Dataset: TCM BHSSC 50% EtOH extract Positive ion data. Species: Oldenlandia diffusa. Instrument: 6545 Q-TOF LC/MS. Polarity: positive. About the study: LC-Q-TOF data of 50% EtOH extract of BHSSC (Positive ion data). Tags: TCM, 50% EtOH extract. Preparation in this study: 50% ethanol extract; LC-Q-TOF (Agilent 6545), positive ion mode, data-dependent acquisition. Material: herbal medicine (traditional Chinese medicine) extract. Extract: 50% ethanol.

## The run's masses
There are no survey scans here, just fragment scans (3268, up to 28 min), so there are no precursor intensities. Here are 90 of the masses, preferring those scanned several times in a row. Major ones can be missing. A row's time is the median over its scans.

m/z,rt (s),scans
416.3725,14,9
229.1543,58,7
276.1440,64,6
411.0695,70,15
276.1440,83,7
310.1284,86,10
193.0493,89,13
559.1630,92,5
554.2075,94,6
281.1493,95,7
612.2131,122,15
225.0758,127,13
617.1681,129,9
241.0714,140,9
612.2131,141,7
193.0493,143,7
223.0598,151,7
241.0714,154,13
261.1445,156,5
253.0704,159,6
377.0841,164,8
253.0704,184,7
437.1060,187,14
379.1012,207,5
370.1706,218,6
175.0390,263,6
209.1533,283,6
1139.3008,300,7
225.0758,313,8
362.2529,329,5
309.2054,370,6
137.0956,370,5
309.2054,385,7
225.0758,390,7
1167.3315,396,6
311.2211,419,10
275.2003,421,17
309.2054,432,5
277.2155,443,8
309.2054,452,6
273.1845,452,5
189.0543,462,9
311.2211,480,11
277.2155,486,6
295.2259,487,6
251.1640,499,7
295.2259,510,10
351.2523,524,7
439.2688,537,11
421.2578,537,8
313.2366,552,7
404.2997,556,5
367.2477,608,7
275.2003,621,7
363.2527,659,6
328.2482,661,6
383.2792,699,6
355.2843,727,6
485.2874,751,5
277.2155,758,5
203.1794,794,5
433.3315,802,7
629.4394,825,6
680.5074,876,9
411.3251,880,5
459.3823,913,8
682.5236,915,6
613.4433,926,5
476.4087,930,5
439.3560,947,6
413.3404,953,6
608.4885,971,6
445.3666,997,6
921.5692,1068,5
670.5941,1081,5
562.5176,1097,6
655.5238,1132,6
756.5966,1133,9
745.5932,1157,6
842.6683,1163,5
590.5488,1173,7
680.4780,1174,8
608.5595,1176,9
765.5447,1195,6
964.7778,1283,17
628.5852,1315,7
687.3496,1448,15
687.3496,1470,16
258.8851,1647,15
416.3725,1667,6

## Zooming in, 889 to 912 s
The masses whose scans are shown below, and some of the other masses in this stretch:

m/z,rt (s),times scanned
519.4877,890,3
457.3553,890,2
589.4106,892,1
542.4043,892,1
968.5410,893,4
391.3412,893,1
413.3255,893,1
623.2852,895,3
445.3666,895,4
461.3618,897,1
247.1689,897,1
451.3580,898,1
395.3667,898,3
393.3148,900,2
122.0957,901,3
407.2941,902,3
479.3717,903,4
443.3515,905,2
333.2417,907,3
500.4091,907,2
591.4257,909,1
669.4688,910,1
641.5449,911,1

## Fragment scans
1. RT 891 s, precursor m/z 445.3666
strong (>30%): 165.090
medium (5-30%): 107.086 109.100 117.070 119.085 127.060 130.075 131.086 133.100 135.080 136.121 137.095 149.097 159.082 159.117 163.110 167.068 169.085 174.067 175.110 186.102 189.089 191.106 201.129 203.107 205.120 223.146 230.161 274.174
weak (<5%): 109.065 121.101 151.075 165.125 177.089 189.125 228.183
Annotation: C29H49O3+; most likely C29H48O3 as [M+H]+. No structure assigned.
Ranked candidates for C29H48O3 [M+H]+: Cc1c(C)c2c(c(C)c1O)CC(=O)C(C)(CCCC(C)CCCC(C)CCCC(C)C)O2 9%; Cc1c(C)c2c(c(C=O)c1O)CCC(C)(CCCC(C)CCCC(C)CCCC(C)C)O2 6%; Cc1c(C)c2c(c(C)c1O)CCC(C)(CCCC(C)CCCC(C)CCCC1(C)CO1)O2 (in silico) 5%; other 80%
Assigned peaks: m/z 203.107 C13H15O2+; m/z 191.106 C12H15O2+; m/z 189.089 C12H13O2+; m/z 186.102 C13H14O+•; m/z 177.089 C11H13O2+; m/z 175.110 C12H15O+; m/z 169.085 C9H13O3+; m/z 165.090 C10H13O2+; m/z 163.110 C11H15O+; m/z 151.075 C9H11O2+; m/z 137.095 C9H13O+; m/z 135.080 C9H11O+; m/z 119.085 C9H11+; m/z 109.100 C8H13+; m/z 109.065 C7H9O+; m/z 107.086 C8H11+

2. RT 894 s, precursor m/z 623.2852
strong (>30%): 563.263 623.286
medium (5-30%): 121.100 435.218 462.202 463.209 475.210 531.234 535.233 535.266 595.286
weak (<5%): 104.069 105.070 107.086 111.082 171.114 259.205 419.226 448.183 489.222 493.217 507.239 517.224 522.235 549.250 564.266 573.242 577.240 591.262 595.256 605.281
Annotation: C36H39N4O6+; most likely C36H38N4O6 as [M+H]+. No structure assigned. Class: Tetrapyrroles and derivatives.
Assigned peaks: m/z 623.286 C36H39N4O6+ (precursor); m/z 577.240 C34H33N4O5+ (loss of C2H6O); m/z 563.263 C34H35N4O4+ (loss of C2H4O2); m/z 522.235 C32H32N3O4+; m/z 105.070 C8H9+

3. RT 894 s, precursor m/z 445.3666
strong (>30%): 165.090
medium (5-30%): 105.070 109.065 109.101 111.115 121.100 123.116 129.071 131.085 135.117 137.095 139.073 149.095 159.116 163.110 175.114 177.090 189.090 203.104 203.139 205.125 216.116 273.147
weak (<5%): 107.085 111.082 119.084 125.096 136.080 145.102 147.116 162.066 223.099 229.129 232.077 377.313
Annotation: C29H49O3+; most likely C29H48O3 as [M+H]+. No structure assigned. Class: Prenol lipids.
Assigned peaks: m/z 189.090 C12H13O2+; m/z 177.090 C11H13O2+; m/z 165.090 C10H13O2+; m/z 163.110 C11H15O+; m/z 159.116 C12H15+; m/z 149.095 C10H13O+; m/z 147.116 C11H15+; m/z 137.095 C9H13O+; m/z 131.085 C10H11+; m/z 123.116 C9H15+; m/z 109.101 C8H13+; m/z 109.065 C7H9O+; m/z 105.070 C8H9+

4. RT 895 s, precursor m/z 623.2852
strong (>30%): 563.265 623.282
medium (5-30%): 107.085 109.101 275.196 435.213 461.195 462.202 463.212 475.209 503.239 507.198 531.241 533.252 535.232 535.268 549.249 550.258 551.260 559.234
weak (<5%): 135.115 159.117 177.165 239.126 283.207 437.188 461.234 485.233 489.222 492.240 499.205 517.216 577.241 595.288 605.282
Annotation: C36H39N4O6+; most likely C36H38N4O6 as [M+H]+. No structure assigned.

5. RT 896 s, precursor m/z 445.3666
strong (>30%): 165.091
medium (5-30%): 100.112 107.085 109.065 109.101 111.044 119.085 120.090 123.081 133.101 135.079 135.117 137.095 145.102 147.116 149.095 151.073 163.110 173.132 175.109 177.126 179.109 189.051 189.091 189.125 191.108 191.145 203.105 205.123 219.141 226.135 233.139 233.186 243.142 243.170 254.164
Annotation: C29H49O3+; most likely C29H48O3 as [M+H]+. No structure assigned.
Assigned peaks: m/z 203.105 C13H15O2+; m/z 177.126 C12H17O+; m/z 173.132 C13H17+; m/z 165.091 C10H13O2+; m/z 163.110 C11H15O+; m/z 149.095 C10H13O+; m/z 147.116 C11H15+; m/z 137.095 C9H13O+; m/z 135.117 C10H15+; m/z 135.079 C9H11O+; m/z 119.085 C9H11+; m/z 111.044 C6H7O2+; m/z 109.101 C8H13+; m/z 109.065 C7H9O+; m/z 107.085 C8H11+

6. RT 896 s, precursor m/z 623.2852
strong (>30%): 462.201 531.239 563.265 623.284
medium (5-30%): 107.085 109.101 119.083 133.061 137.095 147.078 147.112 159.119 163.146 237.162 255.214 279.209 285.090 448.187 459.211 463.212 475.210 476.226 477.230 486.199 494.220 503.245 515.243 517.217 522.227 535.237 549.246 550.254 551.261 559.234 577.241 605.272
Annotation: Tentative composition C36H39N4O6+. Class: Tetrapyrroles and derivatives.
Ranked candidates for C36H38N4O6 [M+H]+: C=Cc1c(C)c2cc3nc(cc4nc(cc5[nH]c(cc1[nH]2)c(C)c5CCC(=O)O)C(CCC(=O)O)=C4C)C(C)=C3C(C)OC(C)=O 4%; C=Cc1c(C)c2cc3nc(c(CC(=O)OC)c4nc(cc5[nH]c(cc1[nH]2)c(C)c5CC)C(C)=C4C(=O)OC)C(CCC(=O)O)=C3C 4%; COC(=O)CCC1=C(C)c2cc3[nH]c(cc4[nH]c(cc5nc(cc1n2)C(CCC(=O)OC)=C5C)c(C1CO1)c4C)c(C1CO1)c3C 3%; other 89%
Assigned peaks: m/z 623.284 C36H39N4O6+ (precursor); m/z 605.272 C36H37N4O5+ (loss of H2O); m/z 577.241 C34H33N4O5+ (loss of C2H6O); m/z 551.261 C33H35N4O4+ (loss of C3H4O2); m/z 550.254 C33H34N4O4+•; m/z 549.246 C33H33N4O4+ (loss of C3H6O2); m/z 531.239 C35H33NO4+•; m/z 522.227 C33H32NO5+; m/z 494.220 C34H28N3O+; m/z 486.199 C28H28N3O5+; m/z 477.230 C35H29N2+; m/z 463.212 C29H27N4O2+; m/z 462.201 C26H28N3O5+; m/z 285.090 C20H13O2+; m/z 279.209 C21H27+; m/z 237.162 C18H21+; m/z 147.112 C6H15N2O2+; m/z 137.095 C9H13O+; m/z 133.061 C4H9N2O3+; m/z 109.101 C8H13+; m/z 107.085 C8H11+

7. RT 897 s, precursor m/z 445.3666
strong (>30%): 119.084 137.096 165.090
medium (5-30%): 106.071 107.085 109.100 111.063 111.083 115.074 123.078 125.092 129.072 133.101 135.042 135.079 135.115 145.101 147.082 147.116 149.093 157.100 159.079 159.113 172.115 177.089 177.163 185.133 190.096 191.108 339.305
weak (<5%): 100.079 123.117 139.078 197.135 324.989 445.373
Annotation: C29H49O3+; most likely C29H48O3 as [M+H]+. No structure assigned. Class: Prenol lipids.
Assigned peaks: m/z 177.163 C13H21+; m/z 177.089 C11H13O2+; m/z 165.090 C10H13O2+; m/z 159.079 C11H11O+; m/z 157.100 C12H13+; m/z 147.116 C11H15+; m/z 145.101 C11H13+; m/z 137.096 C9H13O+; m/z 135.079 C9H11O+; m/z 123.117 C9H15+; m/z 119.084 C9H11+; m/z 115.074 C6H11O2+; m/z 109.100 C8H13+; m/z 107.085 C8H11+

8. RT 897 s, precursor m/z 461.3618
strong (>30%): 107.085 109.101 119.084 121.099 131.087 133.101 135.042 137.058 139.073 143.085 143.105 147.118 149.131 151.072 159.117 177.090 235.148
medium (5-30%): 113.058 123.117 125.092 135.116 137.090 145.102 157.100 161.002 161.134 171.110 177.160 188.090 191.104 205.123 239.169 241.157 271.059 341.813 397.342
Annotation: Tentative composition C29H49O4+.

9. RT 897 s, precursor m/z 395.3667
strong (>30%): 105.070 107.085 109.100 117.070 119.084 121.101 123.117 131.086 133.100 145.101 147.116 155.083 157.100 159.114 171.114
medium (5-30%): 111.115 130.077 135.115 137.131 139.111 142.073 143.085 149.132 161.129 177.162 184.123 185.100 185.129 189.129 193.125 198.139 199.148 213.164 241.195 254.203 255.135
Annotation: C29H47+; most likely C29H50O2 as [M+H-2H2O]+. No structure assigned. Class: Steroids and steroid derivatives.
Assigned peaks: m/z 241.195 C18H25+; m/z 213.164 C16H21+; m/z 199.148 C15H19+; m/z 177.162 C13H21+; m/z 157.100 C12H13+; m/z 149.132 C11H17+; m/z 147.116 C11H15+; m/z 145.101 C11H13+; m/z 143.085 C11H11+; m/z 137.131 C10H17+; m/z 130.077 C10H10+•; m/z 123.117 C9H15+; m/z 119.084 C9H11+; m/z 117.070 C9H9+; m/z 109.100 C8H13+; m/z 107.085 C8H11+; m/z 105.070 C8H9+

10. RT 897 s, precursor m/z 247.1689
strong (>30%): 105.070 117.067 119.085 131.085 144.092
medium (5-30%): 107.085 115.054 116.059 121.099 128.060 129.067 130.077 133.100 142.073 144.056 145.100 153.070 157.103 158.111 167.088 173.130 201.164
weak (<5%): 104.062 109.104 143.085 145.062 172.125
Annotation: Composition C16H23O2+; not identified further.
Assigned peaks: m/z 145.100 C11H13+; m/z 144.092 C11H12+•; m/z 144.056 C10H8O+•; m/z 131.085 C10H11+; m/z 130.077 C10H10+•; m/z 119.085 C9H11+; m/z 115.054 C9H7+; m/z 107.085 C8H11+; m/z 105.070 C8H9+

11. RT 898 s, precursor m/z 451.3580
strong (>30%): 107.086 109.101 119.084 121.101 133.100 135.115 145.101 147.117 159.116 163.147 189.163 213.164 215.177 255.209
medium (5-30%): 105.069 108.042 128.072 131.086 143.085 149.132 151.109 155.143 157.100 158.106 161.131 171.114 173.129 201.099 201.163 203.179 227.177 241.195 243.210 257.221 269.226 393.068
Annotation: Fragments with one fitting formula: 161.131 C12H17+, 159.116 C12H15+, 157.100 C12H13+, 149.132 C11H17+, 145.101 C11H13+, 143.085 C11H11+, 105.069 C8H9+. Formula: undetermined. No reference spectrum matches.

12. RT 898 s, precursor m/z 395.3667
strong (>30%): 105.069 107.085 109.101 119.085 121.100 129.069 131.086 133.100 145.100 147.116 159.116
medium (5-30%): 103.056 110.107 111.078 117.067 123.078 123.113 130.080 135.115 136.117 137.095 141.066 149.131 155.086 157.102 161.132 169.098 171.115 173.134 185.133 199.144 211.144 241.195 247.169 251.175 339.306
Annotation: C29H47+; most likely C29H50O2 as [M+H-2H2O]+. No structure assigned. Class: Steroids and steroid derivatives.
Assigned peaks: m/z 241.195 C18H25+; m/z 161.132 C12H17+; m/z 159.116 C12H15+; m/z 149.131 C11H17+; m/z 147.116 C11H15+; m/z 145.100 C11H13+; m/z 131.086 C10H11+; m/z 129.069 C10H9+; m/z 119.085 C9H11+; m/z 109.101 C8H13+; m/z 107.085 C8H11+; m/z 105.069 C8H9+

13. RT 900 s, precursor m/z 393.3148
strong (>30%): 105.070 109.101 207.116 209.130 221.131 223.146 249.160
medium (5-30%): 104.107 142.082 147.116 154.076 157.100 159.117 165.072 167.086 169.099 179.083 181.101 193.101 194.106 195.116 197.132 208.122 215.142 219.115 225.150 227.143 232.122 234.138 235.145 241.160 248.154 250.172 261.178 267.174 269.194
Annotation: Fragments with one fitting formula: 157.100 C12H13+, 147.116 C11H15+, 109.101 C8H13+, 105.070 C8H9+. Formula: undetermined. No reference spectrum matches.

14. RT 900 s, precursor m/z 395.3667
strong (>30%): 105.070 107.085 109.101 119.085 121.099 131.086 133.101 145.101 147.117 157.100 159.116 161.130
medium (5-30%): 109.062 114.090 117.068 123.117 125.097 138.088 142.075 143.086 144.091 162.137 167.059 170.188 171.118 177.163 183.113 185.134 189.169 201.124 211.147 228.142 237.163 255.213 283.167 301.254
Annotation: Tentative composition C29H47+.
Assigned peaks: m/z 211.147 C16H19+; m/z 177.163 C13H21+; m/z 159.116 C12H15+; m/z 157.100 C12H13+; m/z 147.117 C11H15+; m/z 145.101 C11H13+; m/z 143.086 C11H11+; m/z 131.086 C10H11+; m/z 123.117 C9H15+; m/z 119.085 C9H11+; m/z 117.068 C9H9+; m/z 109.101 C8H13+; m/z 107.085 C8H11+; m/z 105.070 C8H9+

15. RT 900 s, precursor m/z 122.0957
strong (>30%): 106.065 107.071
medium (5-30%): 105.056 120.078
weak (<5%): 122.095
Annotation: C8H12N+; most likely C8H11N as [M+H]+. No structure assigned.
Ranked candidates for C8H11N [M+H]+: 2,4,6-Trimethylpyridine, Cc1cc(C)nc(C)c1 7%; N,N-Dimethylaniline, CN(C)c1ccccc1 6%; other 87%
Assigned peaks: m/z 122.095 C8H12N+ (precursor); m/z 106.065 C7H8N+ (loss of CH4)

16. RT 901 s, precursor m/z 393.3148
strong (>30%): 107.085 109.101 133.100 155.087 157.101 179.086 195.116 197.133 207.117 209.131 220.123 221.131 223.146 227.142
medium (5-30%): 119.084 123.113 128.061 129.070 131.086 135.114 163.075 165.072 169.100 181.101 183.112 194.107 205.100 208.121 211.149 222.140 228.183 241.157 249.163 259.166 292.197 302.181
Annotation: Fragments with one fitting formula: 169.100 C13H13+, 109.101 C8H13+, 107.085 C8H11+. Formula: undetermined. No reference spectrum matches.

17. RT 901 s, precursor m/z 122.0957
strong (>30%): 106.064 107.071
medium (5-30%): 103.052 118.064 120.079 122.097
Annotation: Tentatively N,N-Dimethylaniline, CN(C)c1ccccc1 (C8H11N, [M+H]+). Class: Pyridines and derivatives.
Ranked candidates for C8H11N [M+H]+: N,N-Dimethylaniline, CN(C)c1ccccc1 58%; 2,4,6-Trimethylpyridine, Cc1cc(C)nc(C)c1 5%; other 37%
Assigned peaks: m/z 106.064 C7H8N+ (loss of CH4)

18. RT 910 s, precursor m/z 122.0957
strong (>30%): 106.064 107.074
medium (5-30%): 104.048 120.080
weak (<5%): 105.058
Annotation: Tentatively N,N-Dimethylaniline, CN(C)c1ccccc1 (C8H11N, [M+H]+). Class: Pyridines and derivatives.
Ranked candidates for C8H11N [M+H]+: N,N-Dimethylaniline, CN(C)c1ccccc1 59%; 2,4,6-Trimethylpyridine, Cc1cc(C)nc(C)c1 5%; other 36%
Assigned peaks: m/z 106.064 C7H8N+ (loss of CH4)

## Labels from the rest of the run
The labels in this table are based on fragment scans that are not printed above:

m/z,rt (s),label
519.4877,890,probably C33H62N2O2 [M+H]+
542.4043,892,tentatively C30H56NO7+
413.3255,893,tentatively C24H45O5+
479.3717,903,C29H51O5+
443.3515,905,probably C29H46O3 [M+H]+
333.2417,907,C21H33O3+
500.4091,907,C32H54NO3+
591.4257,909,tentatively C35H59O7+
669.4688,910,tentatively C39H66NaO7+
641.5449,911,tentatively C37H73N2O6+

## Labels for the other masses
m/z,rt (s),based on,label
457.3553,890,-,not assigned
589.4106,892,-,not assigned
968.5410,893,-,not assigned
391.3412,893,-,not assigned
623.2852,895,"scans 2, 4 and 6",probably C36H38N4O6 [M+H]+
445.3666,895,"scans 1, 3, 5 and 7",probably C29H48O3 [M+H]+
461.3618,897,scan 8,tentatively C29H49O4+
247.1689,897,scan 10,C16H23O2+
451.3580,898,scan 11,not assigned
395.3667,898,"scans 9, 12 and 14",probably C29H50O2 [M+H-2H2O]+
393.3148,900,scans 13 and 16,not assigned
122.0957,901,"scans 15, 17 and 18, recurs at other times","tentatively N,N-Dimethylaniline, C8H11N [M+H]+, usually a lab contaminant (perhaps background, or a peak's tail)"
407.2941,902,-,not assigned